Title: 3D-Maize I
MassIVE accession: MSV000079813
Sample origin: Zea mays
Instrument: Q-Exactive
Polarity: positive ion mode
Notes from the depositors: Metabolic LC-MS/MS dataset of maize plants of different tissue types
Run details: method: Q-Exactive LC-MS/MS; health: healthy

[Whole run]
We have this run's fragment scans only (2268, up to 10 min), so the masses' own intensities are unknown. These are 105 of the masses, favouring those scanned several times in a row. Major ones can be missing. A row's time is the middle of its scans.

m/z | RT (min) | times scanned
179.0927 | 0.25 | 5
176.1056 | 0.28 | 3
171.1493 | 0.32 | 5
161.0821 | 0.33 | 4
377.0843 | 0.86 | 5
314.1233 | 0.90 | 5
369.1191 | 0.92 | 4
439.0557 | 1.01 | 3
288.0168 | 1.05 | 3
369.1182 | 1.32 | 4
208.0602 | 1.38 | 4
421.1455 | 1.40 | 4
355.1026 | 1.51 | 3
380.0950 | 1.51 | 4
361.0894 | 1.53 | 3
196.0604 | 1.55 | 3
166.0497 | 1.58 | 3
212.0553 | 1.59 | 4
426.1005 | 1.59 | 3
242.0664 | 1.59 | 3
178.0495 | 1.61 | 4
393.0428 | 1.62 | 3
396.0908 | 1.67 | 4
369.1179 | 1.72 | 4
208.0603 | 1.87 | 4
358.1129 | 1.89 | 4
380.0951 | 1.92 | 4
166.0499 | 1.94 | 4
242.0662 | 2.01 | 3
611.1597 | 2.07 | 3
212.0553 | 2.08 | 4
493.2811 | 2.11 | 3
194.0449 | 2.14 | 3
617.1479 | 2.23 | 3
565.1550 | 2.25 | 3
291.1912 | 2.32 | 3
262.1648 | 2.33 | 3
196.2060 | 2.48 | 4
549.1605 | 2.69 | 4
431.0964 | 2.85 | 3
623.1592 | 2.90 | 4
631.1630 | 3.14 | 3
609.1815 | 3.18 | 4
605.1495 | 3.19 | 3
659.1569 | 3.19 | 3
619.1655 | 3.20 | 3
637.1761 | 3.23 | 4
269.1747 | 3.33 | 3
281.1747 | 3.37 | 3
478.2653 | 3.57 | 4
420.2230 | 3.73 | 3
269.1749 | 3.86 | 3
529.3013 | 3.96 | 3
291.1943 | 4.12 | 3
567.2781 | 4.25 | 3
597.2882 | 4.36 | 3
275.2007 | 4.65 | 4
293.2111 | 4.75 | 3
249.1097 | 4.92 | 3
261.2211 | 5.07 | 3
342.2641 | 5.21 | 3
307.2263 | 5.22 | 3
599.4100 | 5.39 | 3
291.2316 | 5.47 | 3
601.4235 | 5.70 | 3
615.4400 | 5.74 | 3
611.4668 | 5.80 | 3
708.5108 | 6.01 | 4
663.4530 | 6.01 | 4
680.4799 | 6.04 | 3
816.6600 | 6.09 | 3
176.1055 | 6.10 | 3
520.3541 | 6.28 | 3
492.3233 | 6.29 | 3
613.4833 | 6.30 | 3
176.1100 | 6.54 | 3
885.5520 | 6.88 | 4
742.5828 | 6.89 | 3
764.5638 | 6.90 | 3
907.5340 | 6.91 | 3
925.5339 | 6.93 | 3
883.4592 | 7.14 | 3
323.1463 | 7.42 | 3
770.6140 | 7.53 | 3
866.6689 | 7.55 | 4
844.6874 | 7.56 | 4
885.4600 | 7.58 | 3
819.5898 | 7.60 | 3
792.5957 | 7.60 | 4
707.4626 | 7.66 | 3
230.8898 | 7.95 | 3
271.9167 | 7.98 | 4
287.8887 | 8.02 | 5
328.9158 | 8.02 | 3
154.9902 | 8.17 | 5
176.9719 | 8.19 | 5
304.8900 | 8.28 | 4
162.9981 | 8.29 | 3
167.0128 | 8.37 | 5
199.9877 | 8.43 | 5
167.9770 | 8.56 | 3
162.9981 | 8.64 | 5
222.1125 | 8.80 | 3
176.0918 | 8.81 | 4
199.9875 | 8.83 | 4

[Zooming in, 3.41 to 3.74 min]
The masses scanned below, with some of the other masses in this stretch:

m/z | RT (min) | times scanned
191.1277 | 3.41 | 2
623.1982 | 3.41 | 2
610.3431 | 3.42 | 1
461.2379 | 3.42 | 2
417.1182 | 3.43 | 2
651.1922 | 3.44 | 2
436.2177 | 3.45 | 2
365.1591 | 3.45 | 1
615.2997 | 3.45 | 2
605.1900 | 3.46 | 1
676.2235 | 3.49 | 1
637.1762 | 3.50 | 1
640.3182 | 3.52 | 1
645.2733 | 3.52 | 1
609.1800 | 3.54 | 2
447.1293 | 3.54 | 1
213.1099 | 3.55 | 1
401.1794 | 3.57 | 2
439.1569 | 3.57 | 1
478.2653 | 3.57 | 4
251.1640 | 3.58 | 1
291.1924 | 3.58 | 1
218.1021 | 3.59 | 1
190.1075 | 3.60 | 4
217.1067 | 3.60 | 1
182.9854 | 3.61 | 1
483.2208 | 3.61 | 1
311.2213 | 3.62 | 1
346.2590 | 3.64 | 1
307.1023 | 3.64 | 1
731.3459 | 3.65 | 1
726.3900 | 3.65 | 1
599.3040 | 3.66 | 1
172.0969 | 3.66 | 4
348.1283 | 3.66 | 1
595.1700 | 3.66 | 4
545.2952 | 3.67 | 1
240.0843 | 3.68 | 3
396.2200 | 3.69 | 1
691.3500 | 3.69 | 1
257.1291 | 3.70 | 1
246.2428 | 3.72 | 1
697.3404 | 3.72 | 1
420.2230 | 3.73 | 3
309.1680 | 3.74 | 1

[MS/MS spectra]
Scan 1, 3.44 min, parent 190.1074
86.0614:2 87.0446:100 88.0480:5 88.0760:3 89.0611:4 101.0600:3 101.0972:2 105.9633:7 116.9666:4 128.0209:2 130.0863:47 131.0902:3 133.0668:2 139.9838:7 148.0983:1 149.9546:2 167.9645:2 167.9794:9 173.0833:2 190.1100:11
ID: Ion formula C8H16NO4+; adduct and structure open. Likely class: Carboxylic acids and derivatives.
Peak formulas, by exact mass: 190.1100: C8H16NO4+ precursor | 130.0863: C6H12NO2+ (loss of C2H4O2) | 87.0446: C4H7O2+

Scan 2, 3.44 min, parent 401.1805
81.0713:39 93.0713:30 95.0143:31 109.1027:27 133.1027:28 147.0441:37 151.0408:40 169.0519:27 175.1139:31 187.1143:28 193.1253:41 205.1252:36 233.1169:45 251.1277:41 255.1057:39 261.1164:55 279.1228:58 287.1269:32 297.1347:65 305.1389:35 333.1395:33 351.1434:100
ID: Ion C19H29O9+, likely [M+H]+ of C19H28O9; structure open.

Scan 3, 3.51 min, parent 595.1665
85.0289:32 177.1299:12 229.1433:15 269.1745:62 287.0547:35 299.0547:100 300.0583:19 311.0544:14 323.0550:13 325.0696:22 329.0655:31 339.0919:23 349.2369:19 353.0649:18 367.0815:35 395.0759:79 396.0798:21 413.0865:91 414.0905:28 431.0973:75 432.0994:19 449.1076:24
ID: Ion formula C27H31O15+; adduct and structure open.
Peak formulas, by exact mass: 449.1076: C21H21O11+ | 431.0973: C21H19O10+ | 413.0865: C21H17O9+ | 367.0815: C20H15O7+ | 353.0649: C19H13O7+ | 339.0919: C12H19O11+ | 329.0655: C17H13O7+ | 323.0550: C18H11O6+ | 311.0544: C17H11O6+ | 299.0547: C16H11O6+ | 287.0547: C15H11O6+ | 269.1745: C15H25O4+ | 229.1433: C12H21O4+ | 85.0289: C4H5O2+

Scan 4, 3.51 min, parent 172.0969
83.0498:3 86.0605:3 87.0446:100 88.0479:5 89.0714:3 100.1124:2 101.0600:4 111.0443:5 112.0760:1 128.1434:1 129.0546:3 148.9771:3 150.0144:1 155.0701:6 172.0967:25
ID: Ion formula C8H14NO3+; adduct and structure open.
Peak formulas, by exact mass: 172.0967: C8H14NO3+ precursor | 155.0701: C8H11O3+ (loss of NH3) | 111.0443: C6H7O2+ (loss of C2H7NO) | 87.0446: C4H7O2+ (loss of C4H7NO)

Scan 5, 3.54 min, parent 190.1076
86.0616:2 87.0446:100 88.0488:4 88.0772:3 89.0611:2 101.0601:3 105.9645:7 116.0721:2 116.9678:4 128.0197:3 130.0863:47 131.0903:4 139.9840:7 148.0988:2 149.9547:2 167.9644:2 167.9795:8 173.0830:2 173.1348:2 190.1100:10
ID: Ion formula C8H16NO4+; adduct and structure open.
Peak formulas, by exact mass: 190.1100: C8H16NO4+ precursor | 130.0863: C6H12NO2+ (loss of C2H4O2) | 87.0446: C4H7O2+

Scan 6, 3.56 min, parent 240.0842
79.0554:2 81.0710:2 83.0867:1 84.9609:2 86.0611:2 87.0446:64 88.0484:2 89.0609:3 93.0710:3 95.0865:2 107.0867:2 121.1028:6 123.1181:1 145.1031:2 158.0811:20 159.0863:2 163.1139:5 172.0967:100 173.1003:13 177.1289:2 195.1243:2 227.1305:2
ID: Ion C9H15NNaO5+, likely [M+Na]+ of C9H15NO5; structure open. Another ion of the same compound would help confirm this.
Peak formulas, by exact mass: 172.0967: C8H14NO3+ (loss of CHNaO2) | 158.0811: C7H12NO3+ (loss of C2H3NaO2) | 87.0446: C4H7O2+

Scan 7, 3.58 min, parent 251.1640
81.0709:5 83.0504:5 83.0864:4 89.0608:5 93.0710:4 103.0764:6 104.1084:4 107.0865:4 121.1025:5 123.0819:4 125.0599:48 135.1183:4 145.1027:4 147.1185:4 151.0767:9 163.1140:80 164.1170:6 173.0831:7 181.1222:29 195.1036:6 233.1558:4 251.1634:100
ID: Ion C15H23O3+, likely [M+H]+ of C15H22O3; structure open.
Peak formulas, by exact mass: 251.1634: C15H23O3+ precursor | 181.1222: C11H17O2+ (loss of C4H6O) | 151.0767: C9H11O2+ | 125.0599: C7H9O2+ | 107.0865: C8H11+ | 103.0764: C5H11O2+ | 93.0710: C7H9+ | 83.0864: C6H11+ | 81.0709: C6H9+

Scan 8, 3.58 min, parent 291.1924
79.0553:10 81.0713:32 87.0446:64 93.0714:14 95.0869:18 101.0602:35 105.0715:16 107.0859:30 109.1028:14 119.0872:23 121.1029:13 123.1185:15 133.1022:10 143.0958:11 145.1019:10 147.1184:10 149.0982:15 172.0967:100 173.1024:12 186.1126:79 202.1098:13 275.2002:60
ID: Tentative composition C18H27O3+. Much of the strong signal is not assigned to this ion.

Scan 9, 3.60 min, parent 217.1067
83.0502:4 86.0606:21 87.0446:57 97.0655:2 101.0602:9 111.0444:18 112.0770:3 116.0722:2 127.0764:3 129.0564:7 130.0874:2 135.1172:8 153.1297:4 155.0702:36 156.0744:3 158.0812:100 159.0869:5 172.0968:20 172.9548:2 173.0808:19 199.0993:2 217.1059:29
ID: Tentatively Azimexon, CC(C)(N1CC1C#N)N1CC1C(N)=O (C9H14N4O, [M+Na]+). The call may need more than this one scan.
Chance of each structure for C9H14N4O [M+Na]+: Azimexon, CC(C)(N1CC1C#N)N1CC1C(N)=O 0.53 | other 0.47
Peak formulas, by exact mass: 217.1059: C9H14N4NaO+ precursor | 173.0808: C7H10N4Na+ (loss of C2H4O) | 158.0812: C8H11N2Na+• | 86.0606: C4H8NO+

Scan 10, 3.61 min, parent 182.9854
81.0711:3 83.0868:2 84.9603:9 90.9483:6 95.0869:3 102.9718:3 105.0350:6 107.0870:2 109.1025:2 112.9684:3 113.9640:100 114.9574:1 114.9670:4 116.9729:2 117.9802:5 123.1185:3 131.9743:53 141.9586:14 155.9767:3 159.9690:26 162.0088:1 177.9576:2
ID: Likely inorganic or metal-containing ion.

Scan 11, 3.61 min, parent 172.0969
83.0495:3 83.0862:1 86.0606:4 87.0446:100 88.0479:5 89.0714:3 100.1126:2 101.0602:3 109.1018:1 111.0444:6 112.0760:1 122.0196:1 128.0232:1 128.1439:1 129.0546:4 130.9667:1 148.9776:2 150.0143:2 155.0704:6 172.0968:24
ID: Ion formula C8H14NO3+; adduct and structure open.
Peak formulas, by exact mass: 172.0968: C8H14NO3+ precursor | 155.0704: C8H11O3+ (loss of NH3) | 111.0444: C6H7O2+ (loss of C2H7NO) | 87.0446: C4H7O2+ (loss of C4H7NO)

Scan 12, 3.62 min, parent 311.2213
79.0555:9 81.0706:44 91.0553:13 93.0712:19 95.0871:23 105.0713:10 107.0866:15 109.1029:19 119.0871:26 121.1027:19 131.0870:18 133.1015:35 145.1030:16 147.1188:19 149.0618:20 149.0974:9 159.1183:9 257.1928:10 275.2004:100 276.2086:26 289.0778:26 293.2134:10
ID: Ion C18H31O4+, likely [M+H-H2O]+ of C18H32O5; structure open. Likely class: Fatty Acyls. This scan alone may not settle the call.
Peak formulas, by exact mass: 293.2134: C18H29O3+ (loss of H2O) | 276.2086: C18H28O2+• | 275.2004: C18H27O2+ (loss of 2 H2O) | 159.1183: C12H15+ | 149.0974: C10H13O+ | 133.1015: C10H13+ | 107.0866: C8H11+ | 91.0553: C7H7+ | 81.0706: C6H9+

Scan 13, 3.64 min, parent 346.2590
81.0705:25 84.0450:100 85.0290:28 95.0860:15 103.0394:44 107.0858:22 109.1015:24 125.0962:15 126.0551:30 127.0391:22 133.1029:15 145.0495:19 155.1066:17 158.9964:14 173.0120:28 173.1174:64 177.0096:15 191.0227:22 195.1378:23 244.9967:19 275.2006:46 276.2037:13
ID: Tentative composition C18H36NO5+.
Peak formulas, by exact mass: 275.2006: C18H27O2+ | 173.1174: C9H17O3+ | 155.1066: C9H15O2+ | 145.0495: C6H9O4+ | 127.0391: C6H7O3+ | 125.0962: C8H13O+ | 109.1015: C8H13+ | 107.0858: C8H11+ | 103.0394: C4H7O3+ | 95.0860: C7H11+ | 85.0290: C4H5O2+ | 81.0705: C6H9+

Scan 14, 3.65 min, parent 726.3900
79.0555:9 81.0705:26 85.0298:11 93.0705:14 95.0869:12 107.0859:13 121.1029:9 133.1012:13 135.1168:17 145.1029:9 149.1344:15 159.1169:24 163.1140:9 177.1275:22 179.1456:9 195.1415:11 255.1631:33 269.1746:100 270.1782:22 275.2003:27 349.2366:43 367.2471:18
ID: Tentative composition C33H60NO16+.
Peak formulas, by exact mass: 367.2471: C21H35O5+ | 349.2366: C21H33O4+ | 275.2003: C18H27O2+ | 269.1746: C15H25O4+ | 255.1631: C17H21NO+• | 177.1275: C12H17O+ | 159.1169: C12H15+ | 135.1168: C10H15+ | 133.1012: C10H13+ | 107.0859: C8H11+ | 93.0705: C7H9+ | 81.0705: C6H9+

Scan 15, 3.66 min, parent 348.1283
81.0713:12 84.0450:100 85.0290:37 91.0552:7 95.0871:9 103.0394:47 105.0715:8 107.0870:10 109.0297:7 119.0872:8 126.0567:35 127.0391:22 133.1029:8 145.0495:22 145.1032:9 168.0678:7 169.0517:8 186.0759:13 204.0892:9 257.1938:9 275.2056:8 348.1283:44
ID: Ion formula C14H22NO9+; adduct and structure open. Another ion of the same compound would help confirm this.
Peak formulas, by exact mass: 348.1283: C14H22NO9+ precursor | 186.0759: C8H12NO4+ | 145.0495: C6H9O4+ | 127.0391: C6H7O3+ | 103.0394: C4H7O3+ | 91.0552: C7H7+ | 85.0290: C4H5O2+ | 84.0450: C4H6NO+

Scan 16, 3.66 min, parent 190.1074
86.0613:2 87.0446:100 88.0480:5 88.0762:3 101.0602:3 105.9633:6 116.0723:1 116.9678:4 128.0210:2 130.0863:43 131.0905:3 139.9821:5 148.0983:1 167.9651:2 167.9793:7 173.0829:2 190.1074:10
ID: Ion formula C8H16NO4+; adduct and structure open.
Peak formulas, by exact mass: 190.1074: C8H16NO4+ precursor | 130.0863: C6H12NO2+ (loss of C2H4O2) | 87.0446: C4H7O2+

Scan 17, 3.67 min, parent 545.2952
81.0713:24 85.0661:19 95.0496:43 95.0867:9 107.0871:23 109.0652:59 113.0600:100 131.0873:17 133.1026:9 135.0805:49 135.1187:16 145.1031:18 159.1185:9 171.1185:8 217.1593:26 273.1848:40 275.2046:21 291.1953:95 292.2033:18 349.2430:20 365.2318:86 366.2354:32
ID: Tentative composition C27H45O11+.
Peak formulas, by exact mass: 365.2318: C21H33O5+ | 292.2033: C18H28O3+• | 291.1953: C18H27O3+ | 273.1848: C18H25O2+ | 217.1593: C15H21O+ | 135.0805: C9H11O+ | 113.0600: C6H9O2+ | 109.0652: C7H9O+ | 95.0867: C7H11+ | 95.0496: C6H7O+

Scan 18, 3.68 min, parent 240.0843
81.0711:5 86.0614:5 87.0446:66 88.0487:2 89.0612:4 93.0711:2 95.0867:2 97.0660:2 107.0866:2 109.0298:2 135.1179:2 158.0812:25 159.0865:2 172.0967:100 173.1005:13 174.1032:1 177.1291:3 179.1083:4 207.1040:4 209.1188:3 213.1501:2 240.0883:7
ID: Ion C9H15NNaO5+, likely [M+Na]+ of C9H15NO5; structure open. Another ion of the same compound would help confirm this.
Peak formulas, by exact mass: 172.0967: C8H14NO3+ (loss of CHNaO2) | 158.0812: C7H12NO3+ (loss of C2H3NaO2) | 87.0446: C4H7O2+

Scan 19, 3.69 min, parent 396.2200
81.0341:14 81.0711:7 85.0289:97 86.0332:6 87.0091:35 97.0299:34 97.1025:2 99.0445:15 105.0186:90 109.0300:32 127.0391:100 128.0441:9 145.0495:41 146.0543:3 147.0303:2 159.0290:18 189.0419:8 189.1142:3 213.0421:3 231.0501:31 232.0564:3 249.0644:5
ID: Ion C17H34NO9+, likely [M+NH4]+ of C17H30O9; structure open.
Chance of each structure for C17H30O9 [M+NH4]+: CCCCCCCCOC1OC(COC(=O)CC(=O)O)C(O)C(O)C1O (in silico) 0.17 | other 0.83
Peak formulas, by exact mass: 159.0290: C6H7O5+ | 145.0495: C6H9O4+ | 127.0391: C6H7O3+ | 105.0186: C3H5O4+ | 99.0445: C5H7O2+ | 85.0289: C4H5O2+ | 81.0711: C6H9+ | 81.0341: C5H5O+

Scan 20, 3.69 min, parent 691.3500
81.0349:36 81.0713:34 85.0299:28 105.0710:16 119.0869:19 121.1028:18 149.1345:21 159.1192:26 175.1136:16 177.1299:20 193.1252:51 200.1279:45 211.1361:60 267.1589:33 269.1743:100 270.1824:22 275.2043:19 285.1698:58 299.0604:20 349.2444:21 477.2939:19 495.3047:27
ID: Tentative composition C33H55O15+. This scan alone may not settle the call.

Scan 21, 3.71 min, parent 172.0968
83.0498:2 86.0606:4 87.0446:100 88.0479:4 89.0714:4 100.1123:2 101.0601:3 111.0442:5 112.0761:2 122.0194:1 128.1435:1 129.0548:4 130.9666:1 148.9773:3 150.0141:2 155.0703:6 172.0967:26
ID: Ion formula C8H14NO3+; adduct and structure open.
Peak formulas, by exact mass: 172.0967: C8H14NO3+ precursor | 155.0703: C8H11O3+ (loss of NH3) | 111.0442: C6H7O2+ (loss of C2H7NO) | 87.0446: C4H7O2+ (loss of C4H7NO)

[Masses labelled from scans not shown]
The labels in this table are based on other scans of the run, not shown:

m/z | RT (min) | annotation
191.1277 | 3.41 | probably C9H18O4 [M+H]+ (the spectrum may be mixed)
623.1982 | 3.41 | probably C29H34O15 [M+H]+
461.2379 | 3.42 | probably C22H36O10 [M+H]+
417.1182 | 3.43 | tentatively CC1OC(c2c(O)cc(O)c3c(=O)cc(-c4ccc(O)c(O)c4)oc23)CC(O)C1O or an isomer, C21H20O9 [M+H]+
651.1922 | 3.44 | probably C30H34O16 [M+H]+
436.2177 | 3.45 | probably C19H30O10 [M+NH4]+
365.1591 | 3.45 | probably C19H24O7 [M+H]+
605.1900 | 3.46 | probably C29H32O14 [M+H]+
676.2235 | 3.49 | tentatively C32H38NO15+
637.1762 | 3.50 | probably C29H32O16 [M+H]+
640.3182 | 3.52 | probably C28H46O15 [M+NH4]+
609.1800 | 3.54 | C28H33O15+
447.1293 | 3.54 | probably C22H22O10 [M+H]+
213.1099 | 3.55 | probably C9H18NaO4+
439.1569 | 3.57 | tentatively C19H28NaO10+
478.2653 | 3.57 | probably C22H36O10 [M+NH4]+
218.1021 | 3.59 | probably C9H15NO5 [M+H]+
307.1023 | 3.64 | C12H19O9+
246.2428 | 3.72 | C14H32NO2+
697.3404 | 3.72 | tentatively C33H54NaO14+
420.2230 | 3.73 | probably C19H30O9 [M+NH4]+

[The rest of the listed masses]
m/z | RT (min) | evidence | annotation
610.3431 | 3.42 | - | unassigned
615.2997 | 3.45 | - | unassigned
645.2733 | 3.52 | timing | probably [M+Na]+ of the molecule that gives 640.3182 (C28H46O15)
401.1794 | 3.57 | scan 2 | probably C19H28O9 [M+H]+
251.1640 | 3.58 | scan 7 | probably C15H22O3 [M+H]+
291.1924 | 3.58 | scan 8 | tentatively C18H27O3+ (the spectrum may be mixed)
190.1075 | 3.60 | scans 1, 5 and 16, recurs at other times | C8H16NO4+ (perhaps background, or a peak's tail)
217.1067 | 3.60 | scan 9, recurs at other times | tentatively Azimexon, C9H14N4O [M+Na]+ (perhaps background, or a peak's tail)
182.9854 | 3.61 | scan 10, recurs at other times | probably an inorganic or metal-containing ion (perhaps background, or a peak's tail)
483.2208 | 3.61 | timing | probably [M+Na]+ of the molecule that gives 478.2653 (C22H36O10)
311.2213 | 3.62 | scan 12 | probably C18H32O5 [M+H-H2O]+
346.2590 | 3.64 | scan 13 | tentatively C18H36NO5+
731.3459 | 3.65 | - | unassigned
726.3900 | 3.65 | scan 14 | tentatively C33H60NO16+
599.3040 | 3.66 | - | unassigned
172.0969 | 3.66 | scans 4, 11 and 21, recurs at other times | C8H14NO3+ (perhaps background, or a peak's tail)
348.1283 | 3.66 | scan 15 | probably C14H22NO9+
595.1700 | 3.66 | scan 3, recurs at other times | C27H31O15+ (perhaps background, or a peak's tail)
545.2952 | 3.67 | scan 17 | tentatively C27H45O11+
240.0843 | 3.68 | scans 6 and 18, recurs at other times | probably C9H15NO5 [M+Na]+ (perhaps background, or a peak's tail)
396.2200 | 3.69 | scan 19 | probably C17H30O9 [M+NH4]+
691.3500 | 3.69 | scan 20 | tentatively C33H55O15+
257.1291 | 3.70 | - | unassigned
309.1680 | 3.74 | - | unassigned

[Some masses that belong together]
- At 3.52 min, 2 masses probably come from one molecule, C28H46O15: 640.3182 [M+NH4]+ and 645.2733 [M+Na]+.
- At 3.57 min, 2 masses probably come from one molecule, C22H36O10: 478.2653 [M+NH4]+ and 483.2208 [M+Na]+.